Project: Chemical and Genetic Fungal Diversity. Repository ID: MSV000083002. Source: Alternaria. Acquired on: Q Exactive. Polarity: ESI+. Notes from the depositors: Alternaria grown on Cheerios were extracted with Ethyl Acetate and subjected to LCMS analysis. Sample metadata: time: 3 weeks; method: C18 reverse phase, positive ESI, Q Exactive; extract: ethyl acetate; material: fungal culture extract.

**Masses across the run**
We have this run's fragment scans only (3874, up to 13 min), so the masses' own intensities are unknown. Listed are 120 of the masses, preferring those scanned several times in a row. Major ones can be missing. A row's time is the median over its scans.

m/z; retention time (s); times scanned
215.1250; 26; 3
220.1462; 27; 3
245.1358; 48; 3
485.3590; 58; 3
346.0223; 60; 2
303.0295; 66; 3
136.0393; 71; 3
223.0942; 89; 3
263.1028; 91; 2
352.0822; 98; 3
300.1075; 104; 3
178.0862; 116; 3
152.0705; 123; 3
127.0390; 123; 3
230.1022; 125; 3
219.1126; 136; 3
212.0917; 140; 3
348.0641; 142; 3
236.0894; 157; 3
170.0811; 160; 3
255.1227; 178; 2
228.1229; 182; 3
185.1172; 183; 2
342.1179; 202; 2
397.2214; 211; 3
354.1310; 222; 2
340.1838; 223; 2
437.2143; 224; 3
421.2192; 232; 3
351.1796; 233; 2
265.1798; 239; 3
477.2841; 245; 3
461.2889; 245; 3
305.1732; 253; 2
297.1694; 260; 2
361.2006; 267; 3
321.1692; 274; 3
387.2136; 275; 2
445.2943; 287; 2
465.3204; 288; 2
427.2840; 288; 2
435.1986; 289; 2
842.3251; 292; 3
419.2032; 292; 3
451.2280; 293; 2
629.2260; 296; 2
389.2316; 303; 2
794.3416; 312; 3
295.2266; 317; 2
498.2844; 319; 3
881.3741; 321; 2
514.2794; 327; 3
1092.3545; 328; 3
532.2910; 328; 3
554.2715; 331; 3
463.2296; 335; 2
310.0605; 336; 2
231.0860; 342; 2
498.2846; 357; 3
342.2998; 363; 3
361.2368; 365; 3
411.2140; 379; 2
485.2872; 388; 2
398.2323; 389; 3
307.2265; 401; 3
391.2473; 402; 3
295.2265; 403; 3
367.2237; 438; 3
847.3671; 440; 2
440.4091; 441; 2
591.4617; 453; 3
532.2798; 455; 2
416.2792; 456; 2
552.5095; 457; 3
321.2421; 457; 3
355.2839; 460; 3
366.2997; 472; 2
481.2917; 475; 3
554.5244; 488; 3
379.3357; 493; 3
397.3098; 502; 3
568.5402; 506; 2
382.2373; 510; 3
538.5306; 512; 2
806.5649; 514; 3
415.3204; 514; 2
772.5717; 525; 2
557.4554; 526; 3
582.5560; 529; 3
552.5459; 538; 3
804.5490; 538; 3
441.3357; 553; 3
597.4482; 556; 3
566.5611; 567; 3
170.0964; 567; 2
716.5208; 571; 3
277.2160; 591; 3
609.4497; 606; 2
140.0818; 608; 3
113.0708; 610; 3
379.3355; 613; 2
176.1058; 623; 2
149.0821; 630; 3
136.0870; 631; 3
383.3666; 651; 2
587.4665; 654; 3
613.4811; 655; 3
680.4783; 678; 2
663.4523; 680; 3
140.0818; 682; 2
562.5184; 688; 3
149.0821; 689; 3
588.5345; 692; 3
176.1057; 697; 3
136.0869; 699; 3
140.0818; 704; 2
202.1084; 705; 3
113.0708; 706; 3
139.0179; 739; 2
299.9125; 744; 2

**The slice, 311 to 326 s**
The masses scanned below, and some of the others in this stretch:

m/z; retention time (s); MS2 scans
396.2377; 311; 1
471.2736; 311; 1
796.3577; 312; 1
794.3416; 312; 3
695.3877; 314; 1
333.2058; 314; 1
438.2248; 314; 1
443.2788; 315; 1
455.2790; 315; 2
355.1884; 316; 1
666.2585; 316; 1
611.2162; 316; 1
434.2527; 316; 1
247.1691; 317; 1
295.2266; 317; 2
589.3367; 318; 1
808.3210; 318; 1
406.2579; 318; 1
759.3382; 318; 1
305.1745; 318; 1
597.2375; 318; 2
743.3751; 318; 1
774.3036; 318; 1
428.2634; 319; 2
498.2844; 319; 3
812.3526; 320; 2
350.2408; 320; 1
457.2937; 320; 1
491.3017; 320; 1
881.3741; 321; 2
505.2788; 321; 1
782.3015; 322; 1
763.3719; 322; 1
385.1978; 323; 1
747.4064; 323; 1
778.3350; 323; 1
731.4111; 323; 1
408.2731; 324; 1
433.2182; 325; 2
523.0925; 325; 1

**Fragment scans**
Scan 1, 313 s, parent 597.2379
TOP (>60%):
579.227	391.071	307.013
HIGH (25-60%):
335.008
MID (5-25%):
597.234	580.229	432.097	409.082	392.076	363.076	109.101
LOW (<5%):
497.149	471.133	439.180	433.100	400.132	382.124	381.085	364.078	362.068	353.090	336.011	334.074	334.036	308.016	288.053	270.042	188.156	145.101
Formula C28H30F2N8O5 ([M+H]+), rings plus double bonds: 17. No structure assigned.
Peaks:
597.234 C28H31F2N8O5+ (precursor)
579.227 C28H29F2N8O4+ (H2O lost)
409.082 C14H11F2N8O5+ (C14H20 lost)
363.076 C13H9F2N8O3+
188.156 C9H19FN3+
109.101 C8H13+

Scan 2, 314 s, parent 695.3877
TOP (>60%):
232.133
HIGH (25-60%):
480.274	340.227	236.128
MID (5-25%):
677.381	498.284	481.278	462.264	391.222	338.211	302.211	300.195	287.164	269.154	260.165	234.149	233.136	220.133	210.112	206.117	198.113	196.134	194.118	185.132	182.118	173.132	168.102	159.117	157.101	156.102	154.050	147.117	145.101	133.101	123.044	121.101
Low-mass fragments fit 173.132 C13H17+, 168.102 C9H14NO2+, 159.117 C12H15+, 157.101 C12H13+, 156.102 C8H14NO2+, 154.050 C7H8NO3+, 147.117 C11H15+, 145.101 C11H13+, 123.044 C7H7O2+. Candidate ion formulas, none certain: C37H56N2NaO9+, score 0.31. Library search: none.

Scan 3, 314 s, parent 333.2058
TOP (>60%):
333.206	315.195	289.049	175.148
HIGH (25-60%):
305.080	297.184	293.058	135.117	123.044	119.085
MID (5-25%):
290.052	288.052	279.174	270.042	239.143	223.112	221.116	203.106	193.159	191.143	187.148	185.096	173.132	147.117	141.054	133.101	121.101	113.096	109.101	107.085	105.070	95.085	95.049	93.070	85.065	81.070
C20H29O4+; most likely C20H28O4 as [M+H]+. No structure assigned.
Peaks:
333.206 C20H29O4+ (precursor)
315.195 C20H27O3+ (H2O lost)
297.184 C20H25O2+ (2 H2O lost)
279.174 C20H23O+ (3 H2O lost)
239.143 C17H19O+
221.116 C13H17O3+ (C7H12O lost)
203.106 C13H15O2+ (C7H14O2 lost)
193.159 C13H21O+ (C7H8O3 lost)
191.143 C13H19O+ (C7H10O3 lost)
187.148 C14H19+ (C6H10O4 lost)
185.096 C13H13O+ (C7H16O3 lost)
175.148 C13H19+ (C7H10O4 lost)
173.132 C13H17+ (C7H12O4 lost)
147.117 C11H15+ (C9H14O4 lost)
141.054 C7H9O3+ (C13H20O lost)
135.117 C10H15+ (C10H14O4 lost)
123.044 C7H7O2+
119.085 C9H11+
113.096 C7H13O+
109.101 C8H13+
107.085 C8H11+
105.070 C8H9+
95.085 C7H11+
95.049 C6H7O+
93.070 C7H9+
85.065 C5H9O+
81.070 C6H9+

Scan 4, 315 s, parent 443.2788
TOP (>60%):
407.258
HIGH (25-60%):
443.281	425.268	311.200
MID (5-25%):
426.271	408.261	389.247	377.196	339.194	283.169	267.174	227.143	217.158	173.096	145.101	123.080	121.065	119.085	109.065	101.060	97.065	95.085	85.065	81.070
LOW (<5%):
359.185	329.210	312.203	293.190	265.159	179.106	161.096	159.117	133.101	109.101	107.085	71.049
Ion formula C27H39O5+; adduct and structure open.
Peaks:
443.281 C27H39O5+ (precursor)
425.268 C27H37O4+ (H2O lost)
407.258 C27H35O3+ (2 H2O lost)
389.247 C27H33O2+ (3 H2O lost)
359.185 C21H27O5+ (C6H12 lost)
339.194 C22H27O3+ (C5H12O2 lost)
311.200 C21H27O2+ (C6H12O3 lost)
293.190 C21H25O+ (C6H14O4 lost)
283.169 C19H23O2+ (C8H16O3 lost)
267.174 C19H23O+ (C8H16O4 lost)
265.159 C19H21O+ (C8H18O4 lost)
227.143 C16H19O+
217.158 C15H21O+
179.106 C11H15O2+
173.096 C12H13O+
161.096 C11H13O+
159.117 C12H15+
145.101 C11H13+
123.080 C8H11O+
121.065 C8H9O+
119.085 C9H11+
109.101 C8H13+
109.065 C7H9O+
107.085 C8H11+
101.060 C5H9O2+
97.065 C6H9O+
95.085 C7H11+
85.065 C5H9O+
81.070 C6H9+
71.049 C4H7O+

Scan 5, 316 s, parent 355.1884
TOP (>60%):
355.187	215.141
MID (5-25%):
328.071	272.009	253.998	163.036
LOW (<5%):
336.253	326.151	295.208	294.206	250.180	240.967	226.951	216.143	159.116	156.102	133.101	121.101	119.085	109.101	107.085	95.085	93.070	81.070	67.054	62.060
Elutes with scan 3, and the two masses fit one molecule, C20H28O4, as [M+H]+ there and [M+Na]+ here. That would make the ion C20H28NaO4+.
Peaks:
355.187 C20H28NaO4+ (precursor)
215.141 C13H20NaO+ (C7H8O3 lost)
163.036 C7H8NaO3+ (C13H20O lost)
95.085 C7H11+
81.070 C6H9+

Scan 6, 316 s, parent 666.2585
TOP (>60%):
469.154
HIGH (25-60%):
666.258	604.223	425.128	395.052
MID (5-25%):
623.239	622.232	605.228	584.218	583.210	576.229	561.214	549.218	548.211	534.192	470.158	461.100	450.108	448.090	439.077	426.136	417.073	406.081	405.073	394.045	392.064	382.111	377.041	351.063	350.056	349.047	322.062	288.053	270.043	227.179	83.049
Low-mass fragments fit 83.049 C5H7O+. No formula scored well. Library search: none.

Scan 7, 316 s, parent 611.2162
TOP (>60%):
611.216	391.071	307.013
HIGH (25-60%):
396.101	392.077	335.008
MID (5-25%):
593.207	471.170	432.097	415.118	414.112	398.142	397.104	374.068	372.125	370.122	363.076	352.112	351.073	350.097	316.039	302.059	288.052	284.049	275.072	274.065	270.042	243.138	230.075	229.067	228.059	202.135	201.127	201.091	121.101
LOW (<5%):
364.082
Losses from the precursor: H2O to 593.207. Candidate ion formulas, none certain: C30H35N4O8S+, score 0.21. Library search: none.

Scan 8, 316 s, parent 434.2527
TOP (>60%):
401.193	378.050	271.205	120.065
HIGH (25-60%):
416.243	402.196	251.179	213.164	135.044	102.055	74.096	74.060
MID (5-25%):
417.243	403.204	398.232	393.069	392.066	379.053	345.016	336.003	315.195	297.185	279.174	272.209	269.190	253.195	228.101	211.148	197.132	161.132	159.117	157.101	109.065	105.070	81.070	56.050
C24H36NO6+; most likely C24H35NO6 as [M+H]+. No structure assigned.
Peaks:
416.243 C24H34NO5+ (H2O lost)
398.232 C24H32NO4+ (2 H2O lost)
315.195 C20H27O3+ (C4H9NO3 lost)
297.185 C20H25O2+ (C4H11NO4 lost)
271.205 C19H27O+ (C5H9NO5 lost)
269.190 C19H25O+ (C5H11NO5 lost)
253.195 C19H25+ (C5H11NO6 lost)
251.179 C19H23+ (C5H13NO6 lost)
228.101 C14H14NO2+
213.164 C16H21+
211.148 C16H19+
197.132 C15H17+
161.132 C12H17+
159.117 C12H15+
157.101 C12H13+
135.044 C8H7O2+
120.065 C4H10NO3+
109.065 C7H9O+
105.070 C8H9+
102.055 C4H8NO2+
81.070 C6H9+
74.096 C4H12N+
74.060 C3H8NO+
56.050 C3H6N+

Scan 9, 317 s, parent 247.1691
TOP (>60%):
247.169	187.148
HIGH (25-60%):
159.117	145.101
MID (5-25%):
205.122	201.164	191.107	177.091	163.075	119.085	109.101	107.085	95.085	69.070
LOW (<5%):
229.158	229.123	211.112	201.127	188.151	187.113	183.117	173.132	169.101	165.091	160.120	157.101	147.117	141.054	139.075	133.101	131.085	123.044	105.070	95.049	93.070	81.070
Ion formula C16H23O2+; adduct and structure open.
Peaks:
247.169 C16H23O2+ (precursor)
229.158 C16H21O+ (H2O lost)
205.122 C13H17O2+ (C3H6 lost)
201.164 C15H21+ (CH2O2 lost)
201.127 C14H17O+ (C2H6O lost)
191.107 C12H15O2+ (C4H8 lost)
187.148 C14H19+ (C2H4O2 lost)
183.117 C14H15+
177.091 C11H13O2+ (C5H10 lost)
173.132 C13H17+ (C3H6O2 lost)
169.101 C13H13+
165.091 C10H13O2+ (C6H10 lost)
163.075 C10H11O2+ (C6H12 lost)
159.117 C12H15+ (C4H8O2 lost)
145.101 C11H13+ (C5H10O2 lost)
139.075 C8H11O2+ (C8H12 lost)
131.085 C10H11+ (C6H12O2 lost)
123.044 C7H7O2+ (C9H16 lost)
119.085 C9H11+ (C7H12O2 lost)
109.101 C8H13+ (C8H10O2 lost)
107.085 C8H11+ (C8H12O2 lost)
105.070 C8H9+ (C8H14O2 lost)
95.085 C7H11+ (C9H12O2 lost)
95.049 C6H7O+ (C10H16O lost)
81.070 C6H9+ (C10H14O2 lost)
69.070 C5H9+ (C11H14O2 lost)

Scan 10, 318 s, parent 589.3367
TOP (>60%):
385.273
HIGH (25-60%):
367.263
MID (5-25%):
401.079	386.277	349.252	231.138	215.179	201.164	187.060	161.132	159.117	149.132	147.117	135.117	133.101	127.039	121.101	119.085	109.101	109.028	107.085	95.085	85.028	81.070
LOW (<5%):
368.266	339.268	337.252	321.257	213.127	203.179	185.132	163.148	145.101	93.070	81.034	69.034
C33H49O9+; most likely C33H48O9 as [M+H]+. No structure assigned.
Peaks:
385.273 C25H37O3+
367.263 C25H35O2+
349.252 C25H33O+
339.268 C24H35O+
337.252 C24H33O+
321.257 C24H33+
231.138 C15H19O2+
215.179 C16H23+
213.127 C15H17O+
201.164 C15H21+
187.060 C8H11O5+
163.148 C12H19+
161.132 C12H17+
159.117 C12H15+
149.132 C11H17+
147.117 C11H15+
145.101 C11H13+
135.117 C10H15+
127.039 C6H7O3+
119.085 C9H11+
109.101 C8H13+
109.028 C6H5O2+
107.085 C8H11+
95.085 C7H11+
93.070 C7H9+
85.028 C4H5O2+
81.070 C6H9+
81.034 C5H5O+
69.034 C4H5O+

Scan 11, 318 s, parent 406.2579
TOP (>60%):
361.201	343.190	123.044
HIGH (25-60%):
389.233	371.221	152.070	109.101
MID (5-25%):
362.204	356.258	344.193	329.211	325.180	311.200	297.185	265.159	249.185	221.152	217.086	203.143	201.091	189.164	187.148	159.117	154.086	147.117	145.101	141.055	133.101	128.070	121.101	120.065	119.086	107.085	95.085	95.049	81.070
Ion formula C23H36NO5+; adduct and structure open. Class: Prenol lipids.
Peaks:
389.233 C23H33O5+ (NH3 lost)
371.221 C23H31O4+ (H2O + NH3 lost)
361.201 C21H29O5+ (C2H7N lost)
343.190 C21H27O4+
329.211 C21H29O3+ (C2H7NO2 lost)
325.180 C21H25O3+
311.200 C21H27O2+
297.185 C20H25O2+
249.185 C16H25O2+ (C7H11NO3 lost)
217.086 C13H13O3+ (C10H23NO2 lost)
203.143 C14H19O+
201.091 C13H13O2+
189.164 C14H21+
187.148 C14H19+
159.117 C12H15+
154.086 C8H12NO2+
152.070 C8H10NO2+
147.117 C11H15+
145.101 C11H13+
141.055 C7H9O3+
123.044 C7H7O2+
119.086 C9H11+
109.101 C8H13+
107.085 C8H11+
95.085 C7H11+
95.049 C6H7O+
81.070 C6H9+

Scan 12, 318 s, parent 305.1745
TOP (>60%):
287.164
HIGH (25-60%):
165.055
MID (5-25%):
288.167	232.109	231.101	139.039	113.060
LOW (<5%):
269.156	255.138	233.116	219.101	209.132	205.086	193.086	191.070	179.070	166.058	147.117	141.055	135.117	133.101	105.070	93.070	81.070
Ion formula C18H25O4+; adduct and structure open.
Peaks:
287.164 C18H23O3+ (H2O lost)
231.101 C14H15O3+ (C4H10O lost)
205.086 C12H13O3+ (C6H12O lost)
165.055 C9H9O3+ (C9H16O lost)
139.039 C7H7O3+ (C11H18O lost)
113.060 C6H9O2+ (C12H16O2 lost)

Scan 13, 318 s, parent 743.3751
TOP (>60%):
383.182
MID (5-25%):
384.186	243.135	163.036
Tentative composition C42H56NaO10+. Class: Naphthopyrans.
Peaks:
383.182 C21H28NaO5+
243.135 C14H20NaO2+
163.036 C7H8NaO3+

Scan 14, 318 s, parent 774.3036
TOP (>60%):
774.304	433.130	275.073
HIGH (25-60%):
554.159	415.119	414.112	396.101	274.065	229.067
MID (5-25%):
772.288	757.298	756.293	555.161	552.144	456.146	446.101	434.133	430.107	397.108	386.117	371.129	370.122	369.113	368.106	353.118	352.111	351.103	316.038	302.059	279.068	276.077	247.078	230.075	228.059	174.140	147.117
Losses from the precursor: H2O to 756.293. Low-mass fragments fit 147.117 C11H15+. No formula scored well. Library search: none.

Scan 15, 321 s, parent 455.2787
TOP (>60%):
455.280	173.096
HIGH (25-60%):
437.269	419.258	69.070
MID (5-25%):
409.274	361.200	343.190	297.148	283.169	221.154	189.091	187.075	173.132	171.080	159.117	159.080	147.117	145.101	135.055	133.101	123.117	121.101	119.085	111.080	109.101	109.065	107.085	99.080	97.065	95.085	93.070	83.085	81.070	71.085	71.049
Ion formula C28H39O5+; adduct and structure open.
Peaks:
455.280 C28H39O5+ (precursor)
437.269 C28H37O4+ (H2O lost)
419.258 C28H35O3+ (2 H2O lost)
409.274 C27H37O3+ (CH2O2 lost)
361.200 C21H29O5+ (C7H10 lost)
343.190 C21H27O4+ (C7H12O lost)
297.148 C19H21O3+ (C9H18O2 lost)
283.169 C19H23O2+ (C9H16O3 lost)
221.154 C14H21O2+
189.091 C12H13O2+
187.075 C12H11O2+
173.132 C13H17+
173.096 C12H13O+
171.080 C12H11O+
159.117 C12H15+
159.080 C11H11O+
147.117 C11H15+
145.101 C11H13+
123.117 C9H15+
119.085 C9H11+
111.080 C7H11O+
109.101 C8H13+
109.065 C7H9O+
107.085 C8H11+
99.080 C6H11O+
97.065 C6H9O+
95.085 C7H11+
93.070 C7H9+
83.085 C6H11+
81.070 C6H9+
71.085 C5H11+
71.049 C4H7O+
69.070 C5H9+

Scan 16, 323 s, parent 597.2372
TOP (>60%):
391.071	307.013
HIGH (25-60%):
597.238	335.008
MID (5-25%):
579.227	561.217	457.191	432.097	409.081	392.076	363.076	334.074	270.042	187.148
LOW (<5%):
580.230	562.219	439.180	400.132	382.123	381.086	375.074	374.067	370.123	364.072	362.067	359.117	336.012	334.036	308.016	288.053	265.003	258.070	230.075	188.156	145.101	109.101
Losses from the precursor: H2O to 579.227, 2 H2O to 561.217. Candidate ion formulas, none certain: C30H37N4O7S+, score 0.19. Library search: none.

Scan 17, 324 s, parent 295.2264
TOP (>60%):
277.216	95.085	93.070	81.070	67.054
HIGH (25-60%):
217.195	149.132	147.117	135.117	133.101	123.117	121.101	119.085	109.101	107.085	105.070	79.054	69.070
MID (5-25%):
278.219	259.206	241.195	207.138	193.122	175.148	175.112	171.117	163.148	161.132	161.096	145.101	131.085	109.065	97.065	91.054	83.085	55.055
Ion formula C18H31O3+; adduct and structure open.
Peaks:
277.216 C18H29O2+ (H2O lost)
259.206 C18H27O+ (2 H2O lost)
241.195 C18H25+ (3 H2O lost)
217.195 C16H25+ (C2H6O3 lost)
207.138 C13H19O2+ (C5H12O lost)
193.122 C12H17O2+ (C6H14O lost)
175.148 C13H19+ (C5H12O3 lost)
163.148 C12H19+ (C6H12O3 lost)
161.132 C12H17+ (C6H14O3 lost)
161.096 C11H13O+
149.132 C11H17+ (C7H14O3 lost)
147.117 C11H15+ (C7H16O3 lost)
145.101 C11H13+
135.117 C10H15+ (C8H16O3 lost)
131.085 C10H11+
123.117 C9H15+ (C9H16O3 lost)
119.085 C9H11+ (C9H20O3 lost)
109.101 C8H13+ (C10H18O3 lost)
109.065 C7H9O+ (C11H22O2 lost)
107.085 C8H11+ (C10H20O3 lost)
105.070 C8H9+ (C10H22O3 lost)
97.065 C6H9O+ (C12H22O2 lost)
95.085 C7H11+
93.070 C7H9+
91.054 C7H7+
83.085 C6H11+
81.070 C6H9+
79.054 C6H7+
69.070 C5H9+
67.054 C5H7+
55.055 C4H7+

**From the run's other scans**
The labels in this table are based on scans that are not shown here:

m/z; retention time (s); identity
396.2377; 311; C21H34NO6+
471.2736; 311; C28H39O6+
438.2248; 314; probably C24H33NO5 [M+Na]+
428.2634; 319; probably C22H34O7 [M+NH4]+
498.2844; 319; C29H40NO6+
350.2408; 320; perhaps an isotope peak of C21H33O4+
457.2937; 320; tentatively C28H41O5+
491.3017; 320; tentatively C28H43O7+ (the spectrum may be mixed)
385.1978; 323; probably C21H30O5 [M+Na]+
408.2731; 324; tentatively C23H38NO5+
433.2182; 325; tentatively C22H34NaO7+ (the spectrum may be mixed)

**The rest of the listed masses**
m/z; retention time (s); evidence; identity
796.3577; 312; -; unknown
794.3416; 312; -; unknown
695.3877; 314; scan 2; unknown
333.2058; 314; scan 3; probably C20H28O4 [M+H]+
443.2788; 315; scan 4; C27H39O5+
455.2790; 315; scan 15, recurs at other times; C28H39O5+ (perhaps background, or a peak's tail)
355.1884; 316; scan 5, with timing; probably [M+Na]+ of the molecule that gives 333.2058 (C20H28O4)
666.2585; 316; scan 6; unknown
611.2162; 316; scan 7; unknown
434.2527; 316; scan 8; probably C24H35NO6 [M+H]+
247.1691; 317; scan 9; C16H23O2+
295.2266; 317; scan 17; C18H31O3+
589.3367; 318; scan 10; probably C33H48O9 [M+H]+
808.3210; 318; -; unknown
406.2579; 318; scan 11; C23H36NO5+
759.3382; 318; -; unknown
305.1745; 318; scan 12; C18H25O4+
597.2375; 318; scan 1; probably C28H30F2N8O5 [M+H]+
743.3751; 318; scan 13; tentatively C42H56NaO10+
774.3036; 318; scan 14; unknown
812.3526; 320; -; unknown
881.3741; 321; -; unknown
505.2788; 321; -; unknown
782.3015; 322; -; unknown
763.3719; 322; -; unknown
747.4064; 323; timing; probably [2M+Na]+ of the molecule that gives 385.1978 (C21H30O5)
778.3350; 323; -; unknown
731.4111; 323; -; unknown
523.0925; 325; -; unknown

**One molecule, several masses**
- At 314 s, 2 masses probably come from one molecule, C20H28O4: 333.2058 [M+H]+ and 355.1884 [M+Na]+.
- At 323 s, 2 masses probably come from one molecule, C21H30O5: 385.1978 [M+Na]+ and 747.4064 [2M+Na]+.